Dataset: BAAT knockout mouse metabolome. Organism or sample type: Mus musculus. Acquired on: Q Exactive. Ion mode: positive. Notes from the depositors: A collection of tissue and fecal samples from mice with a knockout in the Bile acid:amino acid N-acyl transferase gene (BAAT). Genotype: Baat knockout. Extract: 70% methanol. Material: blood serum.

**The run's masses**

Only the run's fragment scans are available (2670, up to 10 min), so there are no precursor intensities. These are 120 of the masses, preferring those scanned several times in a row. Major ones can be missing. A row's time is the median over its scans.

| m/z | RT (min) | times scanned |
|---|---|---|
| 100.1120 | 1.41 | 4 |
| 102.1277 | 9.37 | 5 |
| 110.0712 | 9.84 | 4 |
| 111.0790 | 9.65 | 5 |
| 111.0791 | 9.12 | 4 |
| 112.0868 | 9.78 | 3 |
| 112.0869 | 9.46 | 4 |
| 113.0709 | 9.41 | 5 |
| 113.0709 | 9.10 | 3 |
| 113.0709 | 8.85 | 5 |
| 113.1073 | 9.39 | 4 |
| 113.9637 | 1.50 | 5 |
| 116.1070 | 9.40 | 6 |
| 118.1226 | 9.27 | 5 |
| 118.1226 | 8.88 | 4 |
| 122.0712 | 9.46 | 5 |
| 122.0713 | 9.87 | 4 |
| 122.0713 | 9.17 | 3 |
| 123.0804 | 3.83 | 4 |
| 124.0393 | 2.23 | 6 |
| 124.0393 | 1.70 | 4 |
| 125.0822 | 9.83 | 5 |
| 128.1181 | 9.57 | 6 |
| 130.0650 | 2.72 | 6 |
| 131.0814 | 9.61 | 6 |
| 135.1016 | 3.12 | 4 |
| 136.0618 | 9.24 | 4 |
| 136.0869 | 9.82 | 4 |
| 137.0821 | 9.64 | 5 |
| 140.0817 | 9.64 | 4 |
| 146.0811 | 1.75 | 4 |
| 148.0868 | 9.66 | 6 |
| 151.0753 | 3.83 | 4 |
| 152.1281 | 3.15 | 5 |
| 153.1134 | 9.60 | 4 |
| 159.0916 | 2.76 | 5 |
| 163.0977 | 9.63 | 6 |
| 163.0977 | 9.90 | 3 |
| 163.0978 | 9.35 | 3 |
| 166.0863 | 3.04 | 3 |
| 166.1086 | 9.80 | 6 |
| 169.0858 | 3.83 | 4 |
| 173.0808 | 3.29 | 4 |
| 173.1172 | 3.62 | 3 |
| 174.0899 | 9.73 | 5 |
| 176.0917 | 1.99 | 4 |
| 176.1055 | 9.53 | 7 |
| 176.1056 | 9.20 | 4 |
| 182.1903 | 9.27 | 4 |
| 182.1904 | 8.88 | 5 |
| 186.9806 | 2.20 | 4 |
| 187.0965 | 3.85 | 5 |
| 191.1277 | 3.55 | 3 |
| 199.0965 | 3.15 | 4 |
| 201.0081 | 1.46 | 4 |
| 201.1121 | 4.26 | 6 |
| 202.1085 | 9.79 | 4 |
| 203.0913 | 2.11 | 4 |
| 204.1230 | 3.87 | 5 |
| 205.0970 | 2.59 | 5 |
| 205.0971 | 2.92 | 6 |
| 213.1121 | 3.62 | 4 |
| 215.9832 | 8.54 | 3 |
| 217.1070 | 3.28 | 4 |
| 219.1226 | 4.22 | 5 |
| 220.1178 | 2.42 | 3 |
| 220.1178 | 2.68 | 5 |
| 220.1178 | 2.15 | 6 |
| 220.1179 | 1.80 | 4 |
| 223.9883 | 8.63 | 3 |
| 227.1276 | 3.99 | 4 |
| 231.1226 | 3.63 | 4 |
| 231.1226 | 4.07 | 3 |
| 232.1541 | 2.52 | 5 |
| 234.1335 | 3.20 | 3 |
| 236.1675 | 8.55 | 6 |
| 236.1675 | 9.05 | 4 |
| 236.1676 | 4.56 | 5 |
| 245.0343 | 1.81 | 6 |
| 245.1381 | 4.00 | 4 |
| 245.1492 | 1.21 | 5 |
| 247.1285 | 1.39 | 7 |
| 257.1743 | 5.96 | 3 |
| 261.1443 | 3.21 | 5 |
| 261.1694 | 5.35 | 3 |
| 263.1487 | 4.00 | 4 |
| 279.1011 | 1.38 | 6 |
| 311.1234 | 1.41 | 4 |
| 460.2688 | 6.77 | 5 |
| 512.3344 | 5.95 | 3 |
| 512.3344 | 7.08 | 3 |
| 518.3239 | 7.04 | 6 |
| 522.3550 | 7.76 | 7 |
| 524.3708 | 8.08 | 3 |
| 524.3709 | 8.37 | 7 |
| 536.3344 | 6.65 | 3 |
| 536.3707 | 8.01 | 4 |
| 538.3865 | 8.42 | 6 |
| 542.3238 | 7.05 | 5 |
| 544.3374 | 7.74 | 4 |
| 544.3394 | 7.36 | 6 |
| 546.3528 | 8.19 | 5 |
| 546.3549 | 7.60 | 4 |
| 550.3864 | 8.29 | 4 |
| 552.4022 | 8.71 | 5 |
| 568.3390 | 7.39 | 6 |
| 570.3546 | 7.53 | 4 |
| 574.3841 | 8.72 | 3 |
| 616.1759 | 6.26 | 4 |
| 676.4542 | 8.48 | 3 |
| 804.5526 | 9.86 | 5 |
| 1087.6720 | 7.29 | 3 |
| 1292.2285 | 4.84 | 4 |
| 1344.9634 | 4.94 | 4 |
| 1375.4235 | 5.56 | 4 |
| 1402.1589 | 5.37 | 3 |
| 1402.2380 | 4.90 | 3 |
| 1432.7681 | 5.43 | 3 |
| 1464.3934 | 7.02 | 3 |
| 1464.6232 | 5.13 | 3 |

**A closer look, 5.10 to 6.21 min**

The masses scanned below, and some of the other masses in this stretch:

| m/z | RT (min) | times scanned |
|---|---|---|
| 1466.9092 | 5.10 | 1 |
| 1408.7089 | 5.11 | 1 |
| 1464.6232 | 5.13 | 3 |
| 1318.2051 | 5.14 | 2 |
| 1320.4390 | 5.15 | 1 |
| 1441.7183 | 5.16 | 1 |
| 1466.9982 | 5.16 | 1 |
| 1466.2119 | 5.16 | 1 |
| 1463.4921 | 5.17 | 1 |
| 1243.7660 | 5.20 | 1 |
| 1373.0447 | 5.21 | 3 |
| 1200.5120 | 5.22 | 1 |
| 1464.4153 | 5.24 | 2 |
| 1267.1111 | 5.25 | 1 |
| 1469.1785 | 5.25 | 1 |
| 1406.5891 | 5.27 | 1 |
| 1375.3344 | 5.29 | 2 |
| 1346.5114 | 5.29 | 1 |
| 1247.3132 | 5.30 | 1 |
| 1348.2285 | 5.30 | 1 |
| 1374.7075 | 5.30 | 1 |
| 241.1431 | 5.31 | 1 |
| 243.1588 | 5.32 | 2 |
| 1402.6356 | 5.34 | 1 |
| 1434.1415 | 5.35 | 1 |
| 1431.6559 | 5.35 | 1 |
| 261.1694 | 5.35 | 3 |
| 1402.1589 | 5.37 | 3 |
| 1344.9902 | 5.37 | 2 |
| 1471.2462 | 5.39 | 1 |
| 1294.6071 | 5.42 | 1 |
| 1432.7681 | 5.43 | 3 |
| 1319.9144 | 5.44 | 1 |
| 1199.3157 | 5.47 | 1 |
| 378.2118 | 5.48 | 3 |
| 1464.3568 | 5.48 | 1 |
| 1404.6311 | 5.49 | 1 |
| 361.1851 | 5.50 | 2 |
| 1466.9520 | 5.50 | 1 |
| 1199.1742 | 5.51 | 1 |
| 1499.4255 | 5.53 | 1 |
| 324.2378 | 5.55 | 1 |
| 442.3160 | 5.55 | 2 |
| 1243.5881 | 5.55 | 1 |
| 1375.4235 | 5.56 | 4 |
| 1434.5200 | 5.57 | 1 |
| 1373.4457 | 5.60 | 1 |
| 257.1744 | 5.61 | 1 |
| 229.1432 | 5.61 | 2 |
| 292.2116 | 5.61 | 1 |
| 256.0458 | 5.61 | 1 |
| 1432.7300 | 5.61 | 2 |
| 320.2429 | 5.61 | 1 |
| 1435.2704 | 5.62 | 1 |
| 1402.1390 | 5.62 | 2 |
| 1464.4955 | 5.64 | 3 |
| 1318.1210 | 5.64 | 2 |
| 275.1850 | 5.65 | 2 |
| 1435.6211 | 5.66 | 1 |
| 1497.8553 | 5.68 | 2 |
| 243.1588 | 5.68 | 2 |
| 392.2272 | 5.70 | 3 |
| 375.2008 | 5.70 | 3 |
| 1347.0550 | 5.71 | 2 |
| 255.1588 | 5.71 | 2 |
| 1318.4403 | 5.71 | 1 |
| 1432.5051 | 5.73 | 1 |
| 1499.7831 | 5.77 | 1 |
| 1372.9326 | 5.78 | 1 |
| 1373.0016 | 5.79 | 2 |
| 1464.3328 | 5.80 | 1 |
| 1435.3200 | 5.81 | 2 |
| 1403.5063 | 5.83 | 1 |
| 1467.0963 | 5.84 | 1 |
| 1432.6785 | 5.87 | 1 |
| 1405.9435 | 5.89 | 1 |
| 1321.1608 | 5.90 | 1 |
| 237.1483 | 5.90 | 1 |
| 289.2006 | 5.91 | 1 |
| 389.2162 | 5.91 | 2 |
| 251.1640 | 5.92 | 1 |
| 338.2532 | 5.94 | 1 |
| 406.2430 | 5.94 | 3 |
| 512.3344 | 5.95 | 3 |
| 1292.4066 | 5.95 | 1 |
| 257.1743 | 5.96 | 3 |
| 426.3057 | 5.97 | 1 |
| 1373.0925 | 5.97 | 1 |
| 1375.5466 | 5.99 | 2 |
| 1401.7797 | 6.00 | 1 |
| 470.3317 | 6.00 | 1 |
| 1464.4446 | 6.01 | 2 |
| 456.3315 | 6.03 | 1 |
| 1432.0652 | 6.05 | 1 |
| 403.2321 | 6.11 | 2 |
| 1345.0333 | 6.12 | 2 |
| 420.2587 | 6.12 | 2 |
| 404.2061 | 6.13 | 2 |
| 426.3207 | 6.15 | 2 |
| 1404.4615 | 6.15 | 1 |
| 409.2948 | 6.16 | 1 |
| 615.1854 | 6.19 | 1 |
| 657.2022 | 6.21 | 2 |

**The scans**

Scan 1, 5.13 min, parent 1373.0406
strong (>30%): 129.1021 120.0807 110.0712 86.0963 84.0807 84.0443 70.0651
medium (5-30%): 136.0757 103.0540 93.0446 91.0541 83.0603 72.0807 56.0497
By mass alone: 136.0757 C8H10NO+, 129.1021 C6H13N2O+, 120.0807 C8H10N+, 110.0712 C5H8N3+, 103.0540 C8H7+, 93.0446 C5H5N2+, 91.0541 C7H7+, 86.0963 C5H12N+, 84.0807 C5H10N+, 84.0443 C4H6NO+, 83.0603 C4H7N2+, 72.0807 C4H10N+, 70.0651 C4H8N+, 56.0497 C3H6N+. Often a marker: 136.0757 (tyrosine immonium), 120.0807 (phenylalanine immonium), 110.0712 (histidine immonium); isomers are possible. No formula scored well. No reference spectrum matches.

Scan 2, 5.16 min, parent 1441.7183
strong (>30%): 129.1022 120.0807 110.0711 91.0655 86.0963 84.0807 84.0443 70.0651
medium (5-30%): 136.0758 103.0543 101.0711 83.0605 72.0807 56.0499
By mass alone: 136.0758 C8H10NO+, 129.1022 C6H13N2O+, 120.0807 C8H10N+, 110.0711 C5H8N3+, 103.0543 C8H7+, 101.0711 C4H9N2O+, 86.0963 C5H12N+, 84.0807 C5H10N+, 84.0443 C4H6NO+, 83.0605 C4H7N2+, 72.0807 C4H10N+, 70.0651 C4H8N+, 56.0499 C3H6N+. Often a marker: 120.0807 (phenylalanine immonium), 110.0711 (histidine immonium), 86.0963 (leucine or isoleucine immonium); isomers are possible. No formula scored well. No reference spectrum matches.

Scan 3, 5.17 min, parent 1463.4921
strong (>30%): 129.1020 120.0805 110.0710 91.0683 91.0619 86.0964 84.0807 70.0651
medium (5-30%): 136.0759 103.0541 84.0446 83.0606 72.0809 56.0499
By mass alone: 136.0759 C8H10NO+, 129.1020 C6H13N2O+, 120.0805 C8H10N+, 110.0710 C5H8N3+, 103.0541 C8H7+, 86.0964 C5H12N+, 84.0807 C5H10N+, 84.0446 C4H6NO+, 83.0606 C4H7N2+, 72.0809 C4H10N+, 70.0651 C4H8N+, 56.0499 C3H6N+. Often a marker: 136.0759 (tyrosine immonium), 120.0805 (phenylalanine immonium), 110.0710 (histidine immonium); isomers are possible. No formula scored well. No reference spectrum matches.

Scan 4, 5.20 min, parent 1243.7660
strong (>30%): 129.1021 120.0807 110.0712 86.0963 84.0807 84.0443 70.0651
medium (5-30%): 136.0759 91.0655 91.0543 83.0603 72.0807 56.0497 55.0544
By mass alone: 136.0759 C8H10NO+, 129.1021 C6H13N2O+, 120.0807 C8H10N+, 110.0712 C5H8N3+, 91.0543 C7H7+, 86.0963 C5H12N+, 84.0807 C5H10N+, 84.0443 C4H6NO+, 83.0603 C4H7N2+, 72.0807 C4H10N+, 70.0651 C4H8N+, 56.0497 C3H6N+, 55.0544 C4H7+. Often a marker: 136.0759 (tyrosine immonium), 120.0807 (phenylalanine immonium), 110.0712 (histidine immonium); isomers are possible. No formula scored well. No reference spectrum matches.

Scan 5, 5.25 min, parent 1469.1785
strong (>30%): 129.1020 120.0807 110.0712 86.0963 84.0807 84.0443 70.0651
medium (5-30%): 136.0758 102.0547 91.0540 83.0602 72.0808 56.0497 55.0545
By mass alone: 136.0758 C8H10NO+, 129.1020 C6H13N2O+, 120.0807 C8H10N+, 110.0712 C5H8N3+, 102.0547 C4H8NO2+, 91.0540 C7H7+, 86.0963 C5H12N+, 84.0807 C5H10N+, 84.0443 C4H6NO+, 83.0602 C4H7N2+, 72.0808 C4H10N+, 70.0651 C4H8N+, 56.0497 C3H6N+, 55.0545 C4H7+. Often a marker: 120.0807 (phenylalanine immonium), 110.0712 (histidine immonium), 86.0963 (leucine or isoleucine immonium); isomers are possible. No formula scored well. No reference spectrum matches.

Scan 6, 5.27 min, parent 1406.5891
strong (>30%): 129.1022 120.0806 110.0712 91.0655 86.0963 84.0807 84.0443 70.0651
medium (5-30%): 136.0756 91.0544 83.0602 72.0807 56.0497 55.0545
By mass alone: 136.0756 C8H10NO+, 129.1022 C6H13N2O+, 120.0806 C8H10N+, 110.0712 C5H8N3+, 91.0544 C7H7+, 86.0963 C5H12N+, 84.0807 C5H10N+, 84.0443 C4H6NO+, 83.0602 C4H7N2+, 72.0807 C4H10N+, 70.0651 C4H8N+, 56.0497 C3H6N+, 55.0545 C4H7+. Often a marker: 136.0756 (tyrosine immonium), 120.0806 (phenylalanine immonium), 110.0712 (histidine immonium); isomers are possible. No formula scored well. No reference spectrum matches.

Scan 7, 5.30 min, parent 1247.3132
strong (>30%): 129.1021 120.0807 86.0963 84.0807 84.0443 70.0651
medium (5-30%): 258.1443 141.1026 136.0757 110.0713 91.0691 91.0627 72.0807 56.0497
By mass alone: 141.1026 C7H13N2O+, 136.0757 C8H10NO+, 129.1021 C6H13N2O+, 120.0807 C8H10N+, 110.0713 C5H8N3+, 86.0963 C5H12N+, 84.0807 C5H10N+, 84.0443 C4H6NO+, 72.0807 C4H10N+, 70.0651 C4H8N+, 56.0497 C3H6N+. Often a marker: 136.0757 (tyrosine immonium), 120.0807 (phenylalanine immonium), 110.0713 (histidine immonium); isomers are possible. No formula scored well. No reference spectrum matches.

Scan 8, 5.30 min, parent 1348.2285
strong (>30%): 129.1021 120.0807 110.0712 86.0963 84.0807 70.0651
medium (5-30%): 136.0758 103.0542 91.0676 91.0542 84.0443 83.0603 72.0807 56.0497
By mass alone: 136.0758 C8H10NO+, 129.1021 C6H13N2O+, 120.0807 C8H10N+, 110.0712 C5H8N3+, 103.0542 C8H7+, 91.0542 C7H7+, 86.0963 C5H12N+, 84.0807 C5H10N+, 84.0443 C4H6NO+, 83.0603 C4H7N2+, 72.0807 C4H10N+, 70.0651 C4H8N+, 56.0497 C3H6N+. Often a marker: 136.0758 (tyrosine immonium), 120.0807 (phenylalanine immonium), 110.0712 (histidine immonium); isomers are possible. No formula scored well. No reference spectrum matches.

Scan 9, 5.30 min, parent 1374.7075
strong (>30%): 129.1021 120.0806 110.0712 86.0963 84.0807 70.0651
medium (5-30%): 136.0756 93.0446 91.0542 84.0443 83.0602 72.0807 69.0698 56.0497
By mass alone: 136.0756 C8H10NO+, 129.1021 C6H13N2O+, 120.0806 C8H10N+, 110.0712 C5H8N3+, 93.0446 C5H5N2+, 91.0542 C7H7+, 86.0963 C5H12N+, 84.0807 C5H10N+, 84.0443 C4H6NO+, 83.0602 C4H7N2+, 72.0807 C4H10N+, 70.0651 C4H8N+, 69.0698 C5H9+, 56.0497 C3H6N+. Often a marker: 136.0756 (tyrosine immonium), 120.0806 (phenylalanine immonium), 110.0712 (histidine immonium); isomers are possible. No formula scored well. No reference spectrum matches.

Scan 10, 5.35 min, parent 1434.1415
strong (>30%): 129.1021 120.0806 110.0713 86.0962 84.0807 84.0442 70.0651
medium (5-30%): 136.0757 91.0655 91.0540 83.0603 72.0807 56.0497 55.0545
By mass alone: 136.0757 C8H10NO+, 129.1021 C6H13N2O+, 120.0806 C8H10N+, 110.0713 C5H8N3+, 91.0540 C7H7+, 86.0962 C5H12N+, 84.0807 C5H10N+, 84.0442 C4H6NO+, 83.0603 C4H7N2+, 72.0807 C4H10N+, 70.0651 C4H8N+, 56.0497 C3H6N+, 55.0545 C4H7+. Often a marker: 136.0757 (tyrosine immonium), 120.0806 (phenylalanine immonium), 110.0713 (histidine immonium); isomers are possible. No formula scored well. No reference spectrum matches.

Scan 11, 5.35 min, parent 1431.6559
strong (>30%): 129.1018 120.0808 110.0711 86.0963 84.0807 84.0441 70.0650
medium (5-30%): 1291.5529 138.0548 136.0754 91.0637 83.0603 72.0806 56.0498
By mass alone: 138.0548 C7H8NO2+, 136.0754 C8H10NO+, 129.1018 C6H13N2O+, 120.0808 C8H10N+, 110.0711 C5H8N3+, 86.0963 C5H12N+, 84.0807 C5H10N+, 84.0441 C4H6NO+, 83.0603 C4H7N2+, 72.0806 C4H10N+, 70.0650 C4H8N+, 56.0498 C3H6N+. Often a marker: 136.0754 (tyrosine immonium), 120.0808 (phenylalanine immonium), 110.0711 (histidine immonium); isomers are possible. No formula scored well. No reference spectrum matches.

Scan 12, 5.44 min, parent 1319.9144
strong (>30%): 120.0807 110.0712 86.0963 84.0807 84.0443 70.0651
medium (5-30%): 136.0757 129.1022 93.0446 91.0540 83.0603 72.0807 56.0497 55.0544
By mass alone: 136.0757 C8H10NO+, 129.1022 C6H13N2O+, 120.0807 C8H10N+, 110.0712 C5H8N3+, 93.0446 C5H5N2+, 91.0540 C7H7+, 86.0963 C5H12N+, 84.0807 C5H10N+, 84.0443 C4H6NO+, 83.0603 C4H7N2+, 72.0807 C4H10N+, 70.0651 C4H8N+, 56.0497 C3H6N+, 55.0544 C4H7+. Often a marker: 136.0757 (tyrosine immonium), 120.0807 (phenylalanine immonium), 110.0712 (histidine immonium); isomers are possible. No formula scored well. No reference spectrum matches.

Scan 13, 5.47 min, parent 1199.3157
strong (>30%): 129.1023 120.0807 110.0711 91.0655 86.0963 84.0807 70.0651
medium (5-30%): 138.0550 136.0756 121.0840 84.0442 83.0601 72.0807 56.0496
By mass alone: 138.0550 C7H8NO2+, 136.0756 C8H10NO+, 129.1023 C6H13N2O+, 120.0807 C8H10N+, 110.0711 C5H8N3+, 86.0963 C5H12N+, 84.0807 C5H10N+, 84.0442 C4H6NO+, 83.0601 C4H7N2+, 72.0807 C4H10N+, 70.0651 C4H8N+, 56.0496 C3H6N+. Often a marker: 136.0756 (tyrosine immonium), 120.0807 (phenylalanine immonium), 110.0711 (histidine immonium); isomers are possible. No formula scored well. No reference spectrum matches.

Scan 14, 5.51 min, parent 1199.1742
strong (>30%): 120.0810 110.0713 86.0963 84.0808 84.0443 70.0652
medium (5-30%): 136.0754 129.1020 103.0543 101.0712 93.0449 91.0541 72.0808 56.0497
By mass alone: 136.0754 C8H10NO+, 129.1020 C6H13N2O+, 120.0810 C8H10N+, 110.0713 C5H8N3+, 103.0543 C8H7+, 101.0712 C4H9N2O+, 93.0449 C5H5N2+, 91.0541 C7H7+, 86.0963 C5H12N+, 84.0808 C5H10N+, 84.0443 C4H6NO+, 72.0808 C4H10N+, 70.0652 C4H8N+, 56.0497 C3H6N+. Often a marker: 120.0810 (phenylalanine immonium), 110.0713 (histidine immonium), 86.0963 (leucine or isoleucine immonium); isomers are possible. No formula scored well. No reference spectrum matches.

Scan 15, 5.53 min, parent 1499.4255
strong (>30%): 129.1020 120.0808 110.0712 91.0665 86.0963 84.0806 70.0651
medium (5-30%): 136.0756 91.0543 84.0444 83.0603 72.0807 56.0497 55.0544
By mass alone: 136.0756 C8H10NO+, 129.1020 C6H13N2O+, 120.0808 C8H10N+, 110.0712 C5H8N3+, 91.0543 C7H7+, 86.0963 C5H12N+, 84.0806 C5H10N+, 84.0444 C4H6NO+, 83.0603 C4H7N2+, 72.0807 C4H10N+, 70.0651 C4H8N+, 56.0497 C3H6N+, 55.0544 C4H7+. Often a marker: 120.0808 (phenylalanine immonium), 110.0712 (histidine immonium), 86.0963 (leucine or isoleucine immonium); isomers are possible. No formula scored well. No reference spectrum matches.

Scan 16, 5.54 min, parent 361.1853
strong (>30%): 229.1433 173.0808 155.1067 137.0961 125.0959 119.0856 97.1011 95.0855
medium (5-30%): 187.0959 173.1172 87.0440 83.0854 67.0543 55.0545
Tentative composition C17H29O8+. Estimated probability 0.69.
Annotated peaks:
- m/z 229.1433 C12H21O4+ (loss of C5H8O4)
- m/z 187.0959 C9H15O4+ (loss of C8H14O4)
- m/z 173.1172 C9H17O3+ (loss of C8H12O5)
- m/z 173.0808 C8H13O4+ (loss of C9H16O4)
- m/z 155.1067 C9H15O2+
- m/z 137.0961 C9H13O+
- m/z 125.0959 C8H13O+
- m/z 119.0856 C9H11+
- m/z 97.1011 C7H13+
- m/z 95.0855 C7H11+
- m/z 87.0440 C4H7O2+
- m/z 83.0854 C6H11+
- m/z 67.0543 C5H7+
- m/z 55.0545 C4H7+

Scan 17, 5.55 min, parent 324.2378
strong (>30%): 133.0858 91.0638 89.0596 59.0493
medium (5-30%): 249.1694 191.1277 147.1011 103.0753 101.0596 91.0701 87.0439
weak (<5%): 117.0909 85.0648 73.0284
C15H34NO6+; most likely C15H30O6 as [M+NH4]+. No structure assigned. Estimated probability 0.85.
Annotated peaks:
- m/z 249.1694 C12H25O5+ (loss of C3H9NO)
- m/z 191.1277 C9H19O4+ (loss of C6H15NO2)
- m/z 147.1011 C7H15O3+ (loss of C8H19NO3)
- m/z 133.0858 C6H13O3+ (loss of C9H21NO3)
- m/z 103.0753 C5H11O2+
- m/z 101.0596 C5H9O2+
- m/z 89.0596 C4H9O2+
- m/z 87.0439 C4H7O2+
- m/z 73.0284 C3H5O2+
- m/z 59.0493 C3H7O+

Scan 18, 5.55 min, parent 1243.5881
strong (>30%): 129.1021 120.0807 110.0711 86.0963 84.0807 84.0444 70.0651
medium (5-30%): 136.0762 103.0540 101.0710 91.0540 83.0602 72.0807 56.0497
By mass alone: 129.1021 C6H13N2O+, 120.0807 C8H10N+, 110.0711 C5H8N3+, 103.0540 C8H7+, 101.0710 C4H9N2O+, 91.0540 C7H7+, 86.0963 C5H12N+, 84.0807 C5H10N+, 84.0444 C4H6NO+, 83.0602 C4H7N2+, 72.0807 C4H10N+, 70.0651 C4H8N+, 56.0497 C3H6N+. Often a marker: 120.0807 (phenylalanine immonium), 110.0711 (histidine immonium), 86.0963 (leucine or isoleucine immonium); isomers are possible. No formula scored well. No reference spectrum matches.

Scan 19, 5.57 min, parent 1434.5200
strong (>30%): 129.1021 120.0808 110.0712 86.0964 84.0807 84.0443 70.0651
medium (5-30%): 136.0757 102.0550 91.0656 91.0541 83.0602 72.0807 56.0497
By mass alone: 136.0757 C8H10NO+, 129.1021 C6H13N2O+, 120.0808 C8H10N+, 110.0712 C5H8N3+, 102.0550 C4H8NO2+, 91.0541 C7H7+, 86.0964 C5H12N+, 84.0807 C5H10N+, 84.0443 C4H6NO+, 83.0602 C4H7N2+, 72.0807 C4H10N+, 70.0651 C4H8N+, 56.0497 C3H6N+. Often a marker: 136.0757 (tyrosine immonium), 120.0808 (phenylalanine immonium), 110.0712 (histidine immonium); isomers are possible. No formula scored well. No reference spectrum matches.

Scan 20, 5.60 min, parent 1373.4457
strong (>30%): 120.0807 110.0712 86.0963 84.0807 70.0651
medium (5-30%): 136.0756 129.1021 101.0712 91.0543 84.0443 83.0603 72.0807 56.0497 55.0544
By mass alone: 136.0756 C8H10NO+, 129.1021 C6H13N2O+, 120.0807 C8H10N+, 110.0712 C5H8N3+, 101.0712 C4H9N2O+, 91.0543 C7H7+, 86.0963 C5H12N+, 84.0807 C5H10N+, 84.0443 C4H6NO+, 83.0603 C4H7N2+, 72.0807 C4H10N+, 70.0651 C4H8N+, 56.0497 C3H6N+, 55.0544 C4H7+. Often a marker: 136.0756 (tyrosine immonium), 120.0807 (phenylalanine immonium), 110.0712 (histidine immonium); isomers are possible. No formula scored well. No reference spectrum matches.

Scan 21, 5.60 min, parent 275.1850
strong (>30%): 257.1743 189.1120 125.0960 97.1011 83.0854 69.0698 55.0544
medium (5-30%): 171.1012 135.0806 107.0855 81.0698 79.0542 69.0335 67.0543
C14H27O5+; most likely C14H26O5 as [M+H]+. No structure assigned. Estimated probability 0.98.
Annotated peaks:
- m/z 257.1743 C14H25O4+ (loss of H2O)
- m/z 189.1120 C9H17O4+ (loss of C5H10O)
- m/z 171.1012 C9H15O3+ (loss of C5H12O2)
- m/z 135.0806 C9H11O+
- m/z 125.0960 C8H13O+ (loss of C6H14O4)
- m/z 107.0855 C8H11+
- m/z 97.1011 C7H13+ (loss of C7H14O5)
- m/z 83.0854 C6H11+ (loss of C8H16O5)
- m/z 81.0698 C6H9+ (loss of C8H18O5)
- m/z 79.0542 C6H7+
- m/z 69.0698 C5H9+
- m/z 69.0335 C4H5O+
- m/z 67.0543 C5H7+
- m/z 55.0544 C4H7+

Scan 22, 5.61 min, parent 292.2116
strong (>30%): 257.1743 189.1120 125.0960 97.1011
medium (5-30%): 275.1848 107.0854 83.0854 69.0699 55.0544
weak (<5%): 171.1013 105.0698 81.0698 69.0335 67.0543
Comes out with scan 21, and the two masses fit one molecule, C14H26O5, as [M+H]+ there and [M+NH4]+ here. Tentatively neopentyl glycol azelate, CC(C)(CO)COC(=O)CCCCCCCC(=O)O (C14H26O5, [M+NH4]+). Estimated probability 0.53. Class: Hydroxy acids and derivatives.
Possible structures for C14H26O5 [M+NH4]+ (probability):
- neopentyl glycol azelate, CC(C)(CO)COC(=O)CCCCCCCC(=O)O, p=0.53
- 9-(5-hydroxypentoxy)-9-oxononanoic acid, O=C(O)CCCCCCCC(=O)OCCCCCO, p=0.04
- none of these, p=0.43
Annotated peaks:
- m/z 275.1848 C14H27O5+ (loss of NH3)
- m/z 257.1743 C14H25O4+ (loss of H2O + NH3)
- m/z 189.1120 C9H17O4+ (loss of C5H13NO)
- m/z 125.0960 C8H13O+
- m/z 107.0854 C8H11+
- m/z 105.0698 C8H9+
- m/z 97.1011 C7H13+ (loss of C7H17NO5)
- m/z 83.0854 C6H11+
- m/z 69.0699 C5H9+
- m/z 55.0544 C4H7+

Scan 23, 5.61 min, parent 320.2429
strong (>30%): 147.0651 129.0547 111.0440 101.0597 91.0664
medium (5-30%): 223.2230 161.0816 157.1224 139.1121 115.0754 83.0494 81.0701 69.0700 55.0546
C16H34NO5+; most likely C16H30O5 as [M+NH4]+. No structure assigned. Estimated probability 0.97.
Annotated peaks:
- m/z 161.0816 C7H13O4+ (loss of C9H21NO)
- m/z 157.1224 C9H17O2+ (loss of C7H17NO3)
- m/z 147.0651 C6H11O4+ (loss of C10H23NO)
- m/z 139.1121 C9H15O+
- m/z 129.0547 C6H9O3+
- m/z 115.0754 C6H11O2+
- m/z 111.0440 C6H7O2+
- m/z 101.0597 C5H9O2+
- m/z 83.0494 C5H7O+
- m/z 81.0701 C6H9+
- m/z 69.0700 C5H9+
- m/z 55.0546 C4H7+

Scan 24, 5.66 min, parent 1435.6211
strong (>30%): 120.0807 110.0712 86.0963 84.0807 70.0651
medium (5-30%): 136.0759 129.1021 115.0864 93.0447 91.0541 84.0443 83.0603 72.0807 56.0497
By mass alone: 136.0759 C8H10NO+, 129.1021 C6H13N2O+, 120.0807 C8H10N+, 115.0864 C5H11N2O+, 110.0712 C5H8N3+, 93.0447 C5H5N2+, 91.0541 C7H7+, 86.0963 C5H12N+, 84.0807 C5H10N+, 84.0443 C4H6NO+, 83.0603 C4H7N2+, 72.0807 C4H10N+, 70.0651 C4H8N+, 56.0497 C3H6N+. Often a marker: 136.0759 (tyrosine immonium), 120.0807 (phenylalanine immonium), 110.0712 (histidine immonium); isomers are possible. No formula scored well. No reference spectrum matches.

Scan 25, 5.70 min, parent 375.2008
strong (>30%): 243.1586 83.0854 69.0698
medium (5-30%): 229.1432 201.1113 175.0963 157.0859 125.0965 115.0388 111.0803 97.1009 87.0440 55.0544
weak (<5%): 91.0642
Tentative composition C18H31O8+. Estimated probability 0.87.
Annotated peaks:
- m/z 243.1586 C13H23O4+ (loss of C5H8O4)
- m/z 229.1432 C12H21O4+ (loss of C6H10O4)
- m/z 201.1113 C10H17O4+ (loss of C8H14O4)
- m/z 175.0963 C8H15O4+
- m/z 157.0859 C8H13O3+
- m/z 125.0965 C8H13O+
- m/z 115.0388 C5H7O3+
- m/z 111.0803 C7H11O+
- m/z 97.1009 C7H13+
- m/z 87.0440 C4H7O2+
- m/z 83.0854 C6H11+
- m/z 69.0698 C5H9+
- m/z 55.0544 C4H7+

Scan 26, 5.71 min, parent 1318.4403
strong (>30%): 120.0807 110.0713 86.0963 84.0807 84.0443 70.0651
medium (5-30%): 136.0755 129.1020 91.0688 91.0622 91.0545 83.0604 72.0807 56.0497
By mass alone: 136.0755 C8H10NO+, 129.1020 C6H13N2O+, 120.0807 C8H10N+, 110.0713 C5H8N3+, 91.0545 C7H7+, 86.0963 C5H12N+, 84.0807 C5H10N+, 84.0443 C4H6NO+, 83.0604 C4H7N2+, 72.0807 C4H10N+, 70.0651 C4H8N+, 56.0497 C3H6N+. Often a marker: 136.0755 (tyrosine immonium), 120.0807 (phenylalanine immonium), 110.0713 (histidine immonium); isomers are possible. No formula scored well. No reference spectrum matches.

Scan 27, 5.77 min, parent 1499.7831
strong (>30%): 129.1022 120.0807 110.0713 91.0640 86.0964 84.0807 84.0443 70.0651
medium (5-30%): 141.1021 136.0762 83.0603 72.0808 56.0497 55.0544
C84H103N14O12+; most likely C42H51N7O6 as [2M+H]+. No structure assigned. Another ion of the same compound would help confirm this. Estimated probability 0.76.
Annotated peaks:
- m/z 141.1021 C7H13N2O+
- m/z 136.0762 C8H10NO+
- m/z 129.1022 C6H13N2O+
- m/z 120.0807 C8H10N+
- m/z 110.0713 C5H8N3+
- m/z 86.0964 C5H12N+
- m/z 84.0807 C5H10N+
- m/z 84.0443 C4H6NO+
- m/z 83.0603 C4H7N2+
- m/z 72.0808 C4H10N+
- m/z 70.0651 C4H8N+
- m/z 56.0497 C3H6N+
- m/z 55.0544 C4H7+

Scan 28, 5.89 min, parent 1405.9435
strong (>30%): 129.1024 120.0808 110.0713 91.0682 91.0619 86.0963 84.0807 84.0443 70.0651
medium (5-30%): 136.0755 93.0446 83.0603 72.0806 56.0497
By mass alone: 136.0755 C8H10NO+, 129.1024 C6H13N2O+, 120.0808 C8H10N+, 110.0713 C5H8N3+, 93.0446 C5H5N2+, 86.0963 C5H12N+, 84.0807 C5H10N+, 84.0443 C4H6NO+, 83.0603 C4H7N2+, 72.0806 C4H10N+, 70.0651 C4H8N+, 56.0497 C3H6N+. Often a marker: 136.0755 (tyrosine immonium), 120.0808 (phenylalanine immonium), 110.0713 (histidine immonium); isomers are possible. No formula scored well. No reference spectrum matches.

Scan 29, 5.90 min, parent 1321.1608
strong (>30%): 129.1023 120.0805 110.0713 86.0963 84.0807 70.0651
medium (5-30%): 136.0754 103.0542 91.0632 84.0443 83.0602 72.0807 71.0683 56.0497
By mass alone: 136.0754 C8H10NO+, 129.1023 C6H13N2O+, 120.0805 C8H10N+, 110.0713 C5H8N3+, 103.0542 C8H7+, 86.0963 C5H12N+, 84.0807 C5H10N+, 84.0443 C4H6NO+, 83.0602 C4H7N2+, 72.0807 C4H10N+, 70.0651 C4H8N+, 56.0497 C3H6N+. Often a marker: 136.0754 (tyrosine immonium), 120.0805 (phenylalanine immonium), 110.0713 (histidine immonium); isomers are possible. No formula scored well. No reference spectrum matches.

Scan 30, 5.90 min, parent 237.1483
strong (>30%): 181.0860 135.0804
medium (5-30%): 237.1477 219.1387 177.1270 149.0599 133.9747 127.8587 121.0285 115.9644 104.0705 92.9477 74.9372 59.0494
Composition C14H21O3+; not identified further. This scan alone may not settle the call. Estimated probability 0.97.
Annotated peaks:
- m/z 237.1477 C14H21O3+ (precursor)
- m/z 219.1387 C14H19O2+ (loss of H2O)
- m/z 181.0860 C10H13O3+ (loss of C4H8)
- m/z 177.1270 C12H17O+ (loss of C2H4O2)
- m/z 149.0599 C9H9O2+ (loss of C5H12O)
- m/z 135.0804 C9H11O+ (loss of C5H10O2)
- m/z 121.0285 C7H5O2+ (loss of C7H16O)
- m/z 59.0494 C3H7O+ (loss of C11H14O2)

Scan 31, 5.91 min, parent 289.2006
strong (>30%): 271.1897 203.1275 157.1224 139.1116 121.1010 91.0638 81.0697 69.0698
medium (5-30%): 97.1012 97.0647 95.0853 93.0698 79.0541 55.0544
C15H29O5+; most likely C15H28O5 as [M+H]+. No structure assigned. Estimated probability 0.98.
Possible structures for C15H28O5 [M+H]+ (probability):
- neopentyl glycol sebacate, CC(C)(CO)COC(=O)CCCCCCCCC(=O)O, p=0.50
- 10-(5-hydroxypentoxy)-10-oxodecanoic acid, O=C(O)CCCCCCCCC(=O)OCCCCCO, p=0.04
- 10-(4-hydroxypentoxy)-10-oxodecanoic acid, CC(O)CCCOC(=O)CCCCCCCCC(=O)O, p=0.04
- none of these, p=0.42
Annotated peaks:
- m/z 271.1897 C15H27O4+ (loss of H2O)
- m/z 203.1275 C10H19O4+ (loss of C5H10O)
- m/z 157.1224 C9H17O2+ (loss of C6H12O3)
- m/z 139.1116 C9H15O+ (loss of C6H14O4)
- m/z 121.1010 C9H13+
- m/z 97.1012 C7H13+ (loss of C8H16O5)
- m/z 97.0647 C6H9O+ (loss of C9H20O4)
- m/z 95.0853 C7H11+ (loss of C8H18O5)
- m/z 93.0698 C7H9+
- m/z 81.0697 C6H9+
- m/z 79.0541 C6H7+
- m/z 69.0698 C5H9+
- m/z 55.0544 C4H7+

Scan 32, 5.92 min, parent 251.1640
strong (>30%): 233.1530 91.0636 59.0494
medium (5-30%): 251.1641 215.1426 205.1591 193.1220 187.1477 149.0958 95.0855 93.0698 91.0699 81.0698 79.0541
C15H23O3+; most likely C15H22O3 as [M+H]+. No structure assigned. Estimated probability 0.82.
Possible structures for C15H22O3 [M+H]+ (probability):
- Curcumanolide D, C=C(C)C1CCC(C)C12C=C(C(C)(C)O)C(=O)O2, p=0.06
- CC1CCCC23OC2C(=O)C(C(C)(C)O)=CC13C, p=0.05
- none of these, p=0.89
Annotated peaks:
- m/z 251.1641 C15H23O3+ (precursor)
- m/z 233.1530 C15H21O2+ (loss of H2O)
- m/z 215.1426 C15H19O+ (loss of 2 H2O)
- m/z 205.1591 C14H21O+ (loss of CH2O2)
- m/z 193.1220 C12H17O2+ (loss of C3H6O)
- m/z 187.1477 C14H19+ (loss of CH2O2 + H2O)
- m/z 149.0958 C10H13O+ (loss of C5H10O2)
- m/z 95.0855 C7H11+ (loss of C8H12O3)
- m/z 81.0698 C6H9+ (loss of C9H14O3)
- m/z 79.0541 C6H7+ (loss of C9H16O3)
- m/z 59.0494 C3H7O+ (loss of C12H16O2)

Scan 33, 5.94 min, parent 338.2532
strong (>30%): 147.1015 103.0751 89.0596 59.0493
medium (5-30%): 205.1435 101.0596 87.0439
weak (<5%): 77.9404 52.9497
Tentative composition C16H36NO6+. Estimated probability 0.72.
Annotated peaks:
- m/z 205.1435 C10H21O4+ (loss of C6H15NO2)
- m/z 147.1015 C7H15O3+ (loss of C9H21NO3)
- m/z 103.0751 C5H11O2+
- m/z 101.0596 C5H9O2+
- m/z 89.0596 C4H9O2+
- m/z 87.0439 C4H7O2+
- m/z 59.0493 C3H7O+

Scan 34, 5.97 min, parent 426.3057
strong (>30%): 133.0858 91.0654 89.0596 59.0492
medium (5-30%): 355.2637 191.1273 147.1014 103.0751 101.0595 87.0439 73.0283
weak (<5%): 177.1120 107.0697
C20H44NO8+; most likely C20H40O8 as [M+NH4]+. No structure assigned. Estimated probability 0.73.
Annotated peaks:
- m/z 191.1273 C9H19O4+
- m/z 177.1120 C8H17O4+
- m/z 147.1014 C7H15O3+
- m/z 133.0858 C6H13O3+
- m/z 107.0697 C4H11O3+
- m/z 103.0751 C5H11O2+
- m/z 101.0595 C5H9O2+
- m/z 89.0596 C4H9O2+
- m/z 87.0439 C4H7O2+
- m/z 73.0283 C3H5O2+
- m/z 59.0492 C3H7O+

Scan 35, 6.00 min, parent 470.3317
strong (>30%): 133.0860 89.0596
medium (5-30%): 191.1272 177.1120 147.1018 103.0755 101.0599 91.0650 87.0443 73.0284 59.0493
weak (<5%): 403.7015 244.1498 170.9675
C22H48NO9+; most likely C22H44O9 as [M+NH4]+. No structure assigned. Estimated probability 0.85.
Possible structures for C22H44O9 [M+NH4]+ (probability):
- C=CCOCCOCCOCCOCCOCCOCCOCCOCCOC(C)C, p=0.16
- none of these, p=0.84
Annotated peaks:
- m/z 191.1272 C9H19O4+
- m/z 177.1120 C8H17O4+
- m/z 147.1018 C7H15O3+
- m/z 133.0860 C6H13O3+
- m/z 103.0755 C5H11O2+
- m/z 101.0599 C5H9O2+
- m/z 89.0596 C4H9O2+
- m/z 87.0443 C4H7O2+
- m/z 73.0284 C3H5O2+
- m/z 59.0493 C3H7O+

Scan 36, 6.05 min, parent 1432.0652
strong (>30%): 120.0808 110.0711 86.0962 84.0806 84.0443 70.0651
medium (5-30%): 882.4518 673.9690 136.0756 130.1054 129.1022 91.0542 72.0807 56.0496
By mass alone: 136.0756 C8H10NO+, 129.1022 C6H13N2O+, 120.0808 C8H10N+, 110.0711 C5H8N3+, 91.0542 C7H7+, 86.0962 C5H12N+, 84.0806 C5H10N+, 84.0443 C4H6NO+, 72.0807 C4H10N+, 70.0651 C4H8N+, 56.0496 C3H6N+. Often a marker: 120.0808 (phenylalanine immonium), 110.0711 (histidine immonium), 86.0962 (leucine or isoleucine immonium); isomers are possible. No formula scored well. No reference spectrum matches.

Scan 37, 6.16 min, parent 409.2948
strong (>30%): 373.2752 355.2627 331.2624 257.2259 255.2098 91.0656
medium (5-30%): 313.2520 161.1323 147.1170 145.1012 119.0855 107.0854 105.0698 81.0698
C24H41O5+; most likely C24H40O5 as [M+H]+. No structure assigned. Estimated probability 0.90. Class: Steroids and steroid derivatives.
Annotated peaks:
- m/z 355.2627 C24H35O2+ (loss of 3 H2O)
- m/z 331.2624 C22H35O2+ (loss of C2H6O3)
- m/z 313.2520 C22H33O+
- m/z 257.2259 C19H29+ (loss of C5H12O5)
- m/z 161.1323 C12H17+
- m/z 147.1170 C11H15+
- m/z 145.1012 C11H13+
- m/z 119.0855 C9H11+
- m/z 107.0854 C8H11+
- m/z 105.0698 C8H9+
- m/z 81.0698 C6H9+

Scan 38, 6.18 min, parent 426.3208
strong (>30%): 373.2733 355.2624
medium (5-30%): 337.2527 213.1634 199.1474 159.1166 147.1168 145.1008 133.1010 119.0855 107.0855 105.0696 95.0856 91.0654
Comes out with scan 37, and together they fit one molecule, C24H40O5, as [M+H]+ there and [M+NH4]+ here. C24H40O5, seen as [M+NH4]+. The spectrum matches cholic acid, C1CC(C(C)CCC(=O)O)C2(C)C(O)CC3C(C(O)CC4CC(O)CCC43C)C12 (MSI level 2).
Annotated peaks:
- m/z 373.2733 C24H37O3+ (loss of 2 H2O + NH3)
- m/z 355.2624 C24H35O2+
- m/z 337.2527 C24H33O+
- m/z 213.1634 C16H21+
- m/z 199.1474 C15H19+
- m/z 159.1166 C12H15+
- m/z 147.1168 C11H15+
- m/z 145.1008 C11H13+
- m/z 133.1010 C10H13+
- m/z 119.0855 C9H11+
- m/z 107.0855 C8H11+
- m/z 105.0696 C8H9+
- m/z 95.0856 C7H11+

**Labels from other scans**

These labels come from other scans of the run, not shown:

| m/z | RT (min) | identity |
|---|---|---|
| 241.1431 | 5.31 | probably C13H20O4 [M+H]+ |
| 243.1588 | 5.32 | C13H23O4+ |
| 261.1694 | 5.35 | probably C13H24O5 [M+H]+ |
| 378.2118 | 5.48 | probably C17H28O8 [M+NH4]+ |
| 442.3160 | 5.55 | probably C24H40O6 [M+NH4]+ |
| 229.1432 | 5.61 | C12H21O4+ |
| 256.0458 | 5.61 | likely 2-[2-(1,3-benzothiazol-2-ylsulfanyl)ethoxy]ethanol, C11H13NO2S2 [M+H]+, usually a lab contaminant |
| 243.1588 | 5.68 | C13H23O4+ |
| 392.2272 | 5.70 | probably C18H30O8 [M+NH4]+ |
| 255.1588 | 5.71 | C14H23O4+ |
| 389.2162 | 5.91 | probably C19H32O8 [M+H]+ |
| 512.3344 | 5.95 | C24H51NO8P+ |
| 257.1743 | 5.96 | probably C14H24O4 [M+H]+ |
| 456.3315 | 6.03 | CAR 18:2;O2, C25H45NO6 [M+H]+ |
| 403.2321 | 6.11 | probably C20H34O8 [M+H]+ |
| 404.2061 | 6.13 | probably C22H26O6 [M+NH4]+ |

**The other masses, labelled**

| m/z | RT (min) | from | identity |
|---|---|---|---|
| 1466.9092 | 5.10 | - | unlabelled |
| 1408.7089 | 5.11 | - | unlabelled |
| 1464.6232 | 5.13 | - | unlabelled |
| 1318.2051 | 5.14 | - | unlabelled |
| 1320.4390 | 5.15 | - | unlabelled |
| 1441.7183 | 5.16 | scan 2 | unlabelled |
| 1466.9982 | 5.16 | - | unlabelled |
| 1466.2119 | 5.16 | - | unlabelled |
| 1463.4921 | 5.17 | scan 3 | unlabelled |
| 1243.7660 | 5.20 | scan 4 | unlabelled |
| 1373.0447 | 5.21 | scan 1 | unlabelled |
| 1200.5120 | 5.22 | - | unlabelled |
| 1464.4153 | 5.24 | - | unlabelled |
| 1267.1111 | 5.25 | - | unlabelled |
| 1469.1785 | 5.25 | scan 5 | unlabelled |
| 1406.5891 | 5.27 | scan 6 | unlabelled |
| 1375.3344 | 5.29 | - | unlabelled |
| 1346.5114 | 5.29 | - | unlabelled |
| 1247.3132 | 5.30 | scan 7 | unlabelled |
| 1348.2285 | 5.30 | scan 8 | unlabelled |
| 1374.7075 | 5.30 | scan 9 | unlabelled |
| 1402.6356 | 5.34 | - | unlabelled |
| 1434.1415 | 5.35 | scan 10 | unlabelled |
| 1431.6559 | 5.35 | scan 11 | unlabelled |
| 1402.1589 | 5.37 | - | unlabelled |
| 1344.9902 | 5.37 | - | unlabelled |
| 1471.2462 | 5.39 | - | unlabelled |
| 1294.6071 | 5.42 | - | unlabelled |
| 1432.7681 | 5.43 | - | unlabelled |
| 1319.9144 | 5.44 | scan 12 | unlabelled |
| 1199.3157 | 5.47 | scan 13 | unlabelled |
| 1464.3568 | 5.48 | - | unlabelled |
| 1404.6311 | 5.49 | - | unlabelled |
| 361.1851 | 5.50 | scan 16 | tentatively C17H29O8+ |
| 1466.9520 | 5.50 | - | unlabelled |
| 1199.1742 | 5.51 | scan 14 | unlabelled |
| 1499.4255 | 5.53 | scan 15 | unlabelled |
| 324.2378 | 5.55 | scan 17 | probably C15H30O6 [M+NH4]+ |
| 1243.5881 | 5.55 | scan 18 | unlabelled |
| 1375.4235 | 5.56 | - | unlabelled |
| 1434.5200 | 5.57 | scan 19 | unlabelled |
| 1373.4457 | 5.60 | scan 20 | unlabelled |
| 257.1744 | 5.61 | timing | probably [M+H-H2O]+ of the molecule that gives 292.2116 (tentatively neopentyl glycol azelate), usually a lab contaminant |
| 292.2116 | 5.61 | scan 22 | tentatively neopentyl glycol azelate, C14H26O5 [M+NH4]+, usually a lab contaminant |
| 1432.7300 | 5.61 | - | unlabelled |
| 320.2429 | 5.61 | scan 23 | probably C16H30O5 [M+NH4]+ |
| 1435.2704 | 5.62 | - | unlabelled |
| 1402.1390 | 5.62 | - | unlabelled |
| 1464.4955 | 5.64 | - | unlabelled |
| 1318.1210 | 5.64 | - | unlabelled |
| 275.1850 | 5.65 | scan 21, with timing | probably [M+H]+ of the molecule that gives 292.2116 (tentatively neopentyl glycol azelate), usually a lab contaminant |
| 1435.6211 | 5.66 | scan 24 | unlabelled |
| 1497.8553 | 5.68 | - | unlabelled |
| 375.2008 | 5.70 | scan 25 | tentatively C18H31O8+ |
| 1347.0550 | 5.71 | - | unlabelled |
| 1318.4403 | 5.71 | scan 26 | unlabelled |
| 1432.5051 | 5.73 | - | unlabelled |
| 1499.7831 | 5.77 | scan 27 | probably C42H51N7O6 [2M+H]+ |
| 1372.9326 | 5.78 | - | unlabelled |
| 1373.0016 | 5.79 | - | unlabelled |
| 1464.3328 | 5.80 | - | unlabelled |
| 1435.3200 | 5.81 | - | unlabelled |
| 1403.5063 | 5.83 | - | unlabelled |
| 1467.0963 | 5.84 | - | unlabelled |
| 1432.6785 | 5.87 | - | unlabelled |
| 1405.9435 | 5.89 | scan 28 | unlabelled |
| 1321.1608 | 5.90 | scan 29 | unlabelled |
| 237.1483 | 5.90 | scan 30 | probably C14H21O3+ |
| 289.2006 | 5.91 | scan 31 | probably C15H28O5 [M+H]+ |
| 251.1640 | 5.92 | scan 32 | probably C15H22O3 [M+H]+ |
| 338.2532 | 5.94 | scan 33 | tentatively C16H36NO6+ |
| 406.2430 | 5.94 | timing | probably [M+NH4]+ of the molecule that gives 389.2162 (C19H32O8) |
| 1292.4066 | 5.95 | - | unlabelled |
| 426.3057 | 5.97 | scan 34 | probably C20H40O8 [M+NH4]+ |
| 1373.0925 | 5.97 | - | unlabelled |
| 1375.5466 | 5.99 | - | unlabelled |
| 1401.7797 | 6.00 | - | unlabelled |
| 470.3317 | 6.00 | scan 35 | probably C22H44O9 [M+NH4]+ |
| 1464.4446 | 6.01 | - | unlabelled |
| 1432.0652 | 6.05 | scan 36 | unlabelled |
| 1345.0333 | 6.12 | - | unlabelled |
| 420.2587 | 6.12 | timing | probably [M+NH4]+ of the molecule that gives 403.2321 (C20H34O8) |
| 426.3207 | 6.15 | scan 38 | putatively cholic acid, C24H40O5 [M+NH4]+ |
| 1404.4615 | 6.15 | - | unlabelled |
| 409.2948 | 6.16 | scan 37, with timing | probably [M+H]+ of the molecule that gives 426.3207 (putatively cholic acid) |
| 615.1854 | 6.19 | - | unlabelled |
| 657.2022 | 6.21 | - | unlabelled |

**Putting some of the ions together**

- At 5.61 min, 3 masses probably come from one molecule, tentatively neopentyl glycol azelate (C14H26O5), usually a lab contaminant: 292.2116 [M+NH4]+, 275.1850 [M+H]+ and 257.1744 [M+H-H2O]+.
- At 5.91 min, 2 masses probably come from one molecule, C19H32O8: 389.2162 [M+H]+ and 406.2430 [M+NH4]+.
- At 6.11 min, 2 masses probably come from one molecule, C20H34O8: 403.2321 [M+H]+ and 420.2587 [M+NH4]+.
- At 6.15 min, 2 masses probably come from one molecule, putatively cholic acid (C24H40O5): 426.3207 [M+NH4]+ and 409.2948 [M+H]+.